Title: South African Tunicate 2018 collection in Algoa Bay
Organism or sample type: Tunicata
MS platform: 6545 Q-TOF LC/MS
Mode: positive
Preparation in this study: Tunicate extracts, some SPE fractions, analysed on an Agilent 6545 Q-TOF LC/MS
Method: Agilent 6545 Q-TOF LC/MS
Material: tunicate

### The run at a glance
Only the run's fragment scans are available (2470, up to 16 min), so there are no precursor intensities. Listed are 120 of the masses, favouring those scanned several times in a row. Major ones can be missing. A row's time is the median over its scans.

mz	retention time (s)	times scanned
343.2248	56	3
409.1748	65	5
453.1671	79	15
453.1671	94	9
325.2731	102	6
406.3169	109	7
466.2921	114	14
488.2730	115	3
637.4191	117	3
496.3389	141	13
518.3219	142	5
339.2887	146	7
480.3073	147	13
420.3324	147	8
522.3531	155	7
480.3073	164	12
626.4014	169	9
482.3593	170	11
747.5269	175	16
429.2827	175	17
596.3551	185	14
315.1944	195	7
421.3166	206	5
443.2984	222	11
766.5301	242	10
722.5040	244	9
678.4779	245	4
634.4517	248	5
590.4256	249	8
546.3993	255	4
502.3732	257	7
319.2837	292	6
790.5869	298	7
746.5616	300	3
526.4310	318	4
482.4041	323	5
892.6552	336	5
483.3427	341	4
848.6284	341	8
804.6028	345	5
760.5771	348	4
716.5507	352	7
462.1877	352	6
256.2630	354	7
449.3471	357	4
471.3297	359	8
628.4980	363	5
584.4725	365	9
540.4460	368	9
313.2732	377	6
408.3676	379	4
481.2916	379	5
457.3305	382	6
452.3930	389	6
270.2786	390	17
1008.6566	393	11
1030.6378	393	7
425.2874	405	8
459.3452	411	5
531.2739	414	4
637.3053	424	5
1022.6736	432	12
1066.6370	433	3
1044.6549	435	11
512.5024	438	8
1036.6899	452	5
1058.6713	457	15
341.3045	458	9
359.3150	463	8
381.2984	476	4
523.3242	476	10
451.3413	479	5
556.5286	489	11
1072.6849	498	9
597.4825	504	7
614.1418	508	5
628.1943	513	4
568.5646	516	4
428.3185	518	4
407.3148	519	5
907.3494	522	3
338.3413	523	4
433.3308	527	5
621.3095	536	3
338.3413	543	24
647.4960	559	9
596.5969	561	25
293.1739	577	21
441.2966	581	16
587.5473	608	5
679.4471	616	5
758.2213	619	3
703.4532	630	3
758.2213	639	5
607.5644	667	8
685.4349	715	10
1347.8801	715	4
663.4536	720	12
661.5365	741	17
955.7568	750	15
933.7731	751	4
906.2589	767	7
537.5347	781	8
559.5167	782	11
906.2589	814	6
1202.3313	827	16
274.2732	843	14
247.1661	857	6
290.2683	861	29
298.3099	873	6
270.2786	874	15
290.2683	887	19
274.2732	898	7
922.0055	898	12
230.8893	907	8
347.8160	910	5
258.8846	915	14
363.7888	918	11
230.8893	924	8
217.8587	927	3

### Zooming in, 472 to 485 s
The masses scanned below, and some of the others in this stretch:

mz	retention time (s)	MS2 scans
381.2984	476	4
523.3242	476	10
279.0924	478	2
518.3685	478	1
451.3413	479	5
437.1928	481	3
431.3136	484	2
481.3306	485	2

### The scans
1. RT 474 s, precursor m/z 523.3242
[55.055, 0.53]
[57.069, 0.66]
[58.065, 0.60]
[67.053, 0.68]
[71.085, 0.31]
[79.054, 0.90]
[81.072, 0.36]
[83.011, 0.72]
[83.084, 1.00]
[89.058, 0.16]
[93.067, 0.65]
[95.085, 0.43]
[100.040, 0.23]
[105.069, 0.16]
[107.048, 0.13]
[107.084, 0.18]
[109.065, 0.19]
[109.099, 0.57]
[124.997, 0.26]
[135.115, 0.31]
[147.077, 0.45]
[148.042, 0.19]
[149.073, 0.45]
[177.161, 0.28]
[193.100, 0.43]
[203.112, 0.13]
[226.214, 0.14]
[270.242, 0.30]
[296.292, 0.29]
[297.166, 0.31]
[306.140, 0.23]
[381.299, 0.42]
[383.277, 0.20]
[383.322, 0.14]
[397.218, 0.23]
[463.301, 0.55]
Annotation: Tentative composition C27H48NaO8+.
Peak assignments:
55.055 = C4H7+
57.069 = C4H9+
67.053 = C5H7+
71.085 = C5H11+
79.054 = C6H7+
83.011 = C2H4NaO2+
95.085 = C7H11+
107.048 = C5H8NaO+
109.065 = C7H9O+
147.077 = C8H12NaO+
297.166 = C14H26NaO5+
383.277 = C20H40NaO5+
397.218 = C19H34NaO7+
463.301 = C25H44NaO6+ (C2H4O2 lost)

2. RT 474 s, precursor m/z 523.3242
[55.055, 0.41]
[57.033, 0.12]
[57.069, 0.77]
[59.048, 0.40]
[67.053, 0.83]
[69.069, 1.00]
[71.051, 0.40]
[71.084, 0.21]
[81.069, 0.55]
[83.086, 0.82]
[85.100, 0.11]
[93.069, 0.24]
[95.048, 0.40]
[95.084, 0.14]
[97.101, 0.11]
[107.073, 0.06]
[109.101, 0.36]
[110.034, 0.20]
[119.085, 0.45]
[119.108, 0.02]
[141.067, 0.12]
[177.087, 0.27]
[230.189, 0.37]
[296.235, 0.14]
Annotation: Tentative composition C27H48NaO8+. This scan alone may not settle the call.
Peak assignments:
55.055 = C4H7+
57.033 = C3H5O+
57.069 = C4H9+
67.053 = C5H7+
81.069 = C6H9+
83.086 = C6H11+
85.100 = C6H13+
93.069 = C7H9+
97.101 = C7H13+
109.101 = C8H13+
119.085 = C9H11+

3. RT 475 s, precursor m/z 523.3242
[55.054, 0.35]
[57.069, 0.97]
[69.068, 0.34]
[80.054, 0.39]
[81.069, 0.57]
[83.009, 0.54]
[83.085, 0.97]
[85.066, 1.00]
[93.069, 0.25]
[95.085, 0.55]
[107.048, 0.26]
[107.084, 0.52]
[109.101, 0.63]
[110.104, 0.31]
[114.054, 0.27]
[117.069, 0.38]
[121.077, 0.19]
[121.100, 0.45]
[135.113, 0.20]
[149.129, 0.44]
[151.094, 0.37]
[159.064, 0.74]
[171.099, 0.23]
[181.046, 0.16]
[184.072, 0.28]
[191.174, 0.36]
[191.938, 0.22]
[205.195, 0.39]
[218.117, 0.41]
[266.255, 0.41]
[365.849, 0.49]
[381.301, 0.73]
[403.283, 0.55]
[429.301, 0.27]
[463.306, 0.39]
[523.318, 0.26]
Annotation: Tentative composition C27H48NaO8+. This scan alone may not settle the call.
Peak assignments:
55.054 = C4H7+
57.069 = C4H9+
83.085 = C6H11+
85.066 = C5H9O+
95.085 = C7H11+
107.048 = C5H8NaO+
109.101 = C8H13+
117.069 = C9H9+
121.100 = C9H13+
159.064 = C7H11O4+
171.099 = C7H16NaO3+
205.195 = C15H25+
381.301 = C23H41O4+
429.301 = C27H41O4+
463.306 = C27H43O6+
523.318 = precursor

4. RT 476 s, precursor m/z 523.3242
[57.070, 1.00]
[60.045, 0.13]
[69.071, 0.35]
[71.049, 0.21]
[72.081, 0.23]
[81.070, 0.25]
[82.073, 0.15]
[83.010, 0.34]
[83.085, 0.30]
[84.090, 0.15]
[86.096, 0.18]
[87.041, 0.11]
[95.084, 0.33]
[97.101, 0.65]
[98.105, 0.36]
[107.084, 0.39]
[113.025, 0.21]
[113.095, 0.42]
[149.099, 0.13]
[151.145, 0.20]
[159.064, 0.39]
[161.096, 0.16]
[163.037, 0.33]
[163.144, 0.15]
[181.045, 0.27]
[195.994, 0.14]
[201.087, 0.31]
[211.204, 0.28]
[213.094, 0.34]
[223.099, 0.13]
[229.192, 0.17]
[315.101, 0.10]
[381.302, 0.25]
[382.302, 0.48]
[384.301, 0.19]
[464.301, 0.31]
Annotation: Low-mass fragments fit 97.101 C7H13+, 86.096 C5H12N+, 83.085 C6H11+, 81.070 C6H9+, 72.081 C4H10N+, 60.045 C2H6NO+, 57.070 C4H9+.

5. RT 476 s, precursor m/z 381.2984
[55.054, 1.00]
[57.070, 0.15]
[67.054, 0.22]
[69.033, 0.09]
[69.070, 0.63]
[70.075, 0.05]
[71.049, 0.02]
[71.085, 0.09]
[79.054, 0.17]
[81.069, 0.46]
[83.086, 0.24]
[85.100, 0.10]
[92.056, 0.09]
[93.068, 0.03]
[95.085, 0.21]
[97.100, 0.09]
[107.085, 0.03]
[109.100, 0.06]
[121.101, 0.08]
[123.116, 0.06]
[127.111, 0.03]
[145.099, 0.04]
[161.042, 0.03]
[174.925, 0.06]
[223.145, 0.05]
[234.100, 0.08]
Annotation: Tentative composition C23H41O4+.
Peak assignments:
55.054 = C4H7+
57.070 = C4H9+
67.054 = C5H7+
69.033 = C4H5O+
69.070 = C5H9+
71.085 = C5H11+
79.054 = C6H7+
81.069 = C6H9+
83.086 = C6H11+
85.100 = C6H13+
95.085 = C7H11+
97.100 = C7H13+
121.101 = C9H13+
123.116 = C9H15+

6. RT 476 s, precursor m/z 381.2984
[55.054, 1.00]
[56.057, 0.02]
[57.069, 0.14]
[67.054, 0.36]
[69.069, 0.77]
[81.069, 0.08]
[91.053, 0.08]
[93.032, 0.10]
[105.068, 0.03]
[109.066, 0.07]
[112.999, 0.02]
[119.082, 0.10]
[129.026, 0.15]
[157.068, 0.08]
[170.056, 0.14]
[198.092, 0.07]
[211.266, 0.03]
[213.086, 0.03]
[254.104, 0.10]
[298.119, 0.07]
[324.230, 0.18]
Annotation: Tentative composition C23H41O4+.
Peak assignments:
55.054 = C4H7+
57.069 = C4H9+
67.054 = C5H7+
69.069 = C5H9+
81.069 = C6H9+
170.056 = C8H10O4+•
324.230 = C19H32O4+•

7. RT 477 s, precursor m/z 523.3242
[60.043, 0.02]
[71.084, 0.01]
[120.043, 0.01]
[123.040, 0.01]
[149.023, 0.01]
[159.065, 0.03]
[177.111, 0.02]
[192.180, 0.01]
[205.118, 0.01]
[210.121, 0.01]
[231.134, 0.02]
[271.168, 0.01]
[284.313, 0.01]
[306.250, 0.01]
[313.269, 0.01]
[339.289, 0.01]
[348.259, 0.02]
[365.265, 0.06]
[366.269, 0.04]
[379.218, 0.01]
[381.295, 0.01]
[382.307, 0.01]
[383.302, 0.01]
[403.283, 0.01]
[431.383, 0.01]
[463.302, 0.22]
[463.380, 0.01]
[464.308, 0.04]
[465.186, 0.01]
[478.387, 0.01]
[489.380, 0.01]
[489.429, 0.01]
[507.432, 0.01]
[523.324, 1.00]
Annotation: Tentative composition C27H48NaO8+. This scan alone may not settle the call.
Peak assignments:
159.065 = C7H11O4+
365.265 = C20H38NaO4+
463.302 = C25H44NaO6+ (C2H4O2 lost)
523.324 = precursor

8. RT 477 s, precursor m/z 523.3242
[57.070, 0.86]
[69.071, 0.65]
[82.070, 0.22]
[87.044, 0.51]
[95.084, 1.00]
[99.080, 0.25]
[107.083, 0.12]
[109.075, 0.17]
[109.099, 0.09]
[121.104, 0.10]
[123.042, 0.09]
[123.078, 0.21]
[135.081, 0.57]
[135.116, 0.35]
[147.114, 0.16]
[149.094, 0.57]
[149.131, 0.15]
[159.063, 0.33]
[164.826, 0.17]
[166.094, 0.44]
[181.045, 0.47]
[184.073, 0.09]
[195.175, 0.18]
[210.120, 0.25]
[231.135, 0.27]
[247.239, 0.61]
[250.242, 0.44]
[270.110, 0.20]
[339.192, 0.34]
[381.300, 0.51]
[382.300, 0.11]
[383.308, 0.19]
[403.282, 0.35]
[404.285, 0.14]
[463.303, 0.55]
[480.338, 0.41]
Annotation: Tentative composition C27H48NaO8+.
Peak assignments:
57.070 = C4H9+
87.044 = C4H7O2+
99.080 = C6H11O+
123.042 = C5H8NaO2+
123.078 = C6H12NaO+
135.081 = C9H11O+
135.116 = C10H15+
149.094 = C8H14NaO+
159.063 = C5H12NaO4+
195.175 = C13H23O+
231.135 = C13H20NaO2+
270.110 = C13H18O6+•
381.300 = C23H41O4+
463.303 = C25H44NaO6+ (C2H4O2 lost)

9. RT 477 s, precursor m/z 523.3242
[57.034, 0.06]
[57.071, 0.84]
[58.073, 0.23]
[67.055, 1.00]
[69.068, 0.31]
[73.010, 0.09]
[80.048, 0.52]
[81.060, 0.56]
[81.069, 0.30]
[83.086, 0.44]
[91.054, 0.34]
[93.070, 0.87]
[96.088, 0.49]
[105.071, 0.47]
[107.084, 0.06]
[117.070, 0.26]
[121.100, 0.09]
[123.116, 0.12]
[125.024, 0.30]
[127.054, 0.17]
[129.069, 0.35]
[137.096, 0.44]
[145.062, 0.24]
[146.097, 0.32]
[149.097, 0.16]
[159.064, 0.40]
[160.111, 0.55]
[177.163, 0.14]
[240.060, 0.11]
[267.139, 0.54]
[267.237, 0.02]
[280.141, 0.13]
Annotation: Tentative composition C27H48NaO8+. This scan alone may not settle the call.
Peak assignments:
57.034 = C3H5O+
67.055 = C5H7+
83.086 = C6H11+
91.054 = C7H7+
93.070 = C7H9+
117.070 = C9H9+
121.100 = C9H13+
125.024 = C6H5O3+
127.054 = C10H7+
129.069 = C10H9+
137.096 = C9H13O+
145.062 = C8H10NaO+
149.097 = C10H13O+
159.064 = C7H11O4+
267.139 = C18H19O2+

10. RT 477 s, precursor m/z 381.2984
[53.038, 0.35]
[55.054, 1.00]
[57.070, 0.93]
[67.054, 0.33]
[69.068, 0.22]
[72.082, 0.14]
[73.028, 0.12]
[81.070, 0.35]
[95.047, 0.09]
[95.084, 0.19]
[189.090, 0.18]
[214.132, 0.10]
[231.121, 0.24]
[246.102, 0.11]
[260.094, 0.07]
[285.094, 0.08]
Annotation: Tentative composition C23H41O4+. This scan alone may not settle the call.
Peak assignments:
55.054 = C4H7+
57.070 = C4H9+
67.054 = C5H7+
73.028 = C3H5O2+
81.070 = C6H9+

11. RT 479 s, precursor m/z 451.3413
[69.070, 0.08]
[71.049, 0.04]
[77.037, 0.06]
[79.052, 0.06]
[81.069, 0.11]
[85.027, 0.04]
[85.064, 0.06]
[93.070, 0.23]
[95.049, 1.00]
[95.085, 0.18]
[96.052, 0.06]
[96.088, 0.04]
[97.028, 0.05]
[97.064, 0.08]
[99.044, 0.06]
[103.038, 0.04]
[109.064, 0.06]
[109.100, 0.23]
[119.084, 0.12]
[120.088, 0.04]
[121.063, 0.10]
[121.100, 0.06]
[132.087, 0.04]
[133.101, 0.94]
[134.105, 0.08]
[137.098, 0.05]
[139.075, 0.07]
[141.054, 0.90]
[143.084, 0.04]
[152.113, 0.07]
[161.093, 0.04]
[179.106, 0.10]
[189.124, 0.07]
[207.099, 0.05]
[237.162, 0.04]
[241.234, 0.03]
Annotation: Tentative composition C27H47O5+.
Peak assignments:
69.070 = C5H9+
81.069 = C6H9+
85.064 = C5H9O+
93.070 = C7H9+
95.049 = C6H7O+
95.085 = C7H11+
97.028 = C5H5O2+
99.044 = C5H7O2+
121.100 = C9H13+
133.101 = C10H13+
139.075 = C8H11O2+
141.054 = C7H9O3+
179.106 = C11H15O2+

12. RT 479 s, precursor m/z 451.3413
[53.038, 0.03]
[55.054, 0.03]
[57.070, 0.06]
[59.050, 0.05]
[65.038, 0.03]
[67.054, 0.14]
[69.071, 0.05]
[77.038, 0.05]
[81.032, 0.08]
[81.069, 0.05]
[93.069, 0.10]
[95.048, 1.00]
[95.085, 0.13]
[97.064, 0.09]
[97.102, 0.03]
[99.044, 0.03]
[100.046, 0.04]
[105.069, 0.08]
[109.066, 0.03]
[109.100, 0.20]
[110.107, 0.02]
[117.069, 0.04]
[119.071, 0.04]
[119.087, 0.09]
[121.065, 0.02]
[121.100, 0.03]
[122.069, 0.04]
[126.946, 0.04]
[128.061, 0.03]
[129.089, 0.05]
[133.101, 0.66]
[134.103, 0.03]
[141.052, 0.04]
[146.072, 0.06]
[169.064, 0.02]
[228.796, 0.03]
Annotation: Tentative composition C27H47O5+.
Peak assignments:
57.070 = C4H9+
59.050 = C3H7O+
67.054 = C5H7+
77.038 = C6H5+
81.069 = C6H9+
93.069 = C7H9+
95.048 = C6H7O+
95.085 = C7H11+
105.069 = C8H9+
109.100 = C8H13+
119.071 = C5H11O3+
133.101 = C10H13+

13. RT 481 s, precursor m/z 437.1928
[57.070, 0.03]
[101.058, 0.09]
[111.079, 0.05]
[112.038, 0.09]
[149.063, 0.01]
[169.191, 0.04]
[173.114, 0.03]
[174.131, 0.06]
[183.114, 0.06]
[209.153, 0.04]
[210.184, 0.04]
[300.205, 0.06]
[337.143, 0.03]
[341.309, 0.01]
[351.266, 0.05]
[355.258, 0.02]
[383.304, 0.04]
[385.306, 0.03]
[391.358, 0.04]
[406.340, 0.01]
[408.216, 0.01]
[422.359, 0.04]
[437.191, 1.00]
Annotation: Tentative composition C24H30NaO6+. This scan alone may not settle the call.

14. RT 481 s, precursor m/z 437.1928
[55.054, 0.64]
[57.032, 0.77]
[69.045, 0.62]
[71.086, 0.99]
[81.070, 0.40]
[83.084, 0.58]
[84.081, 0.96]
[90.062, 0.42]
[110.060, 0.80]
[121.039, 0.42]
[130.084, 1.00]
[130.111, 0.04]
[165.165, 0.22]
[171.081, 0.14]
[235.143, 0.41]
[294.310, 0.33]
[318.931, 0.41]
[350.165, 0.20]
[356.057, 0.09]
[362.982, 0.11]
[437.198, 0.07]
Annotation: Low-mass fragments fit 110.060 C6H8NO+, 84.081 C5H10N+, 81.070 C6H9+, 71.086 C5H11+, 69.045 C3H5N2+, 55.054 C4H7+.

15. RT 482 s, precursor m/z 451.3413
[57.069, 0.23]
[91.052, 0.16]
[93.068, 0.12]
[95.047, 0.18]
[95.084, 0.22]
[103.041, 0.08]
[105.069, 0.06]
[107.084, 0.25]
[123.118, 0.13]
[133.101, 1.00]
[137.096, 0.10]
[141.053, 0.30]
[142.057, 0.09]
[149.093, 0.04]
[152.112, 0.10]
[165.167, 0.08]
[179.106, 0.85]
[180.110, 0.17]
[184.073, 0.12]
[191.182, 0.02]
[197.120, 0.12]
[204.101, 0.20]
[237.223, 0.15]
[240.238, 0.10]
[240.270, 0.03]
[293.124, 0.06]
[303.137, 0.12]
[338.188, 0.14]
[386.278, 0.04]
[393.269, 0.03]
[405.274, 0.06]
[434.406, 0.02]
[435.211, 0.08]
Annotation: Tentative composition C27H47O5+.

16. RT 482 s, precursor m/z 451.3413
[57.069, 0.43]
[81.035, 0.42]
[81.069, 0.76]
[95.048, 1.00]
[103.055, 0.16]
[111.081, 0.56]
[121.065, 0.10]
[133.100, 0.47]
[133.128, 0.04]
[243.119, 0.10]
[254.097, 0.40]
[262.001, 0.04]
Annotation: Tentative composition C27H47O5+. This scan alone may not settle the call.
Peak assignments:
57.069 = C4H9+
81.069 = C6H9+
95.048 = C6H7O+
103.055 = C8H7+
111.081 = C7H11O+
121.065 = C8H9O+

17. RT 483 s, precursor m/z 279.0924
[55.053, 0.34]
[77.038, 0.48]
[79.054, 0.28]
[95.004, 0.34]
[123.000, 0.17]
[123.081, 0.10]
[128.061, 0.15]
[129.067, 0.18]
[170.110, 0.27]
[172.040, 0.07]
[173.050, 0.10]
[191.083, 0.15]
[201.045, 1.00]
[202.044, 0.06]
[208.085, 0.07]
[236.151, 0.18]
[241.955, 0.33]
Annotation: Ion formula C18H16OP+; adduct and structure open.

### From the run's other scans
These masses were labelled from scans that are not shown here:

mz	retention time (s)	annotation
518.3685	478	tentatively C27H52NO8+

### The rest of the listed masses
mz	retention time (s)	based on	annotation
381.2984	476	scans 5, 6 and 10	tentatively C23H41O4+
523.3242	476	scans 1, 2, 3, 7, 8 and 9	tentatively C27H48NaO8+
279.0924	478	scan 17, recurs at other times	probably C18H16OP+ (perhaps background, or a peak's tail)
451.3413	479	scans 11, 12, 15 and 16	tentatively C27H47O5+
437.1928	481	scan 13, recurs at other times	tentatively C24H30NaO6+ (perhaps background, or a peak's tail)
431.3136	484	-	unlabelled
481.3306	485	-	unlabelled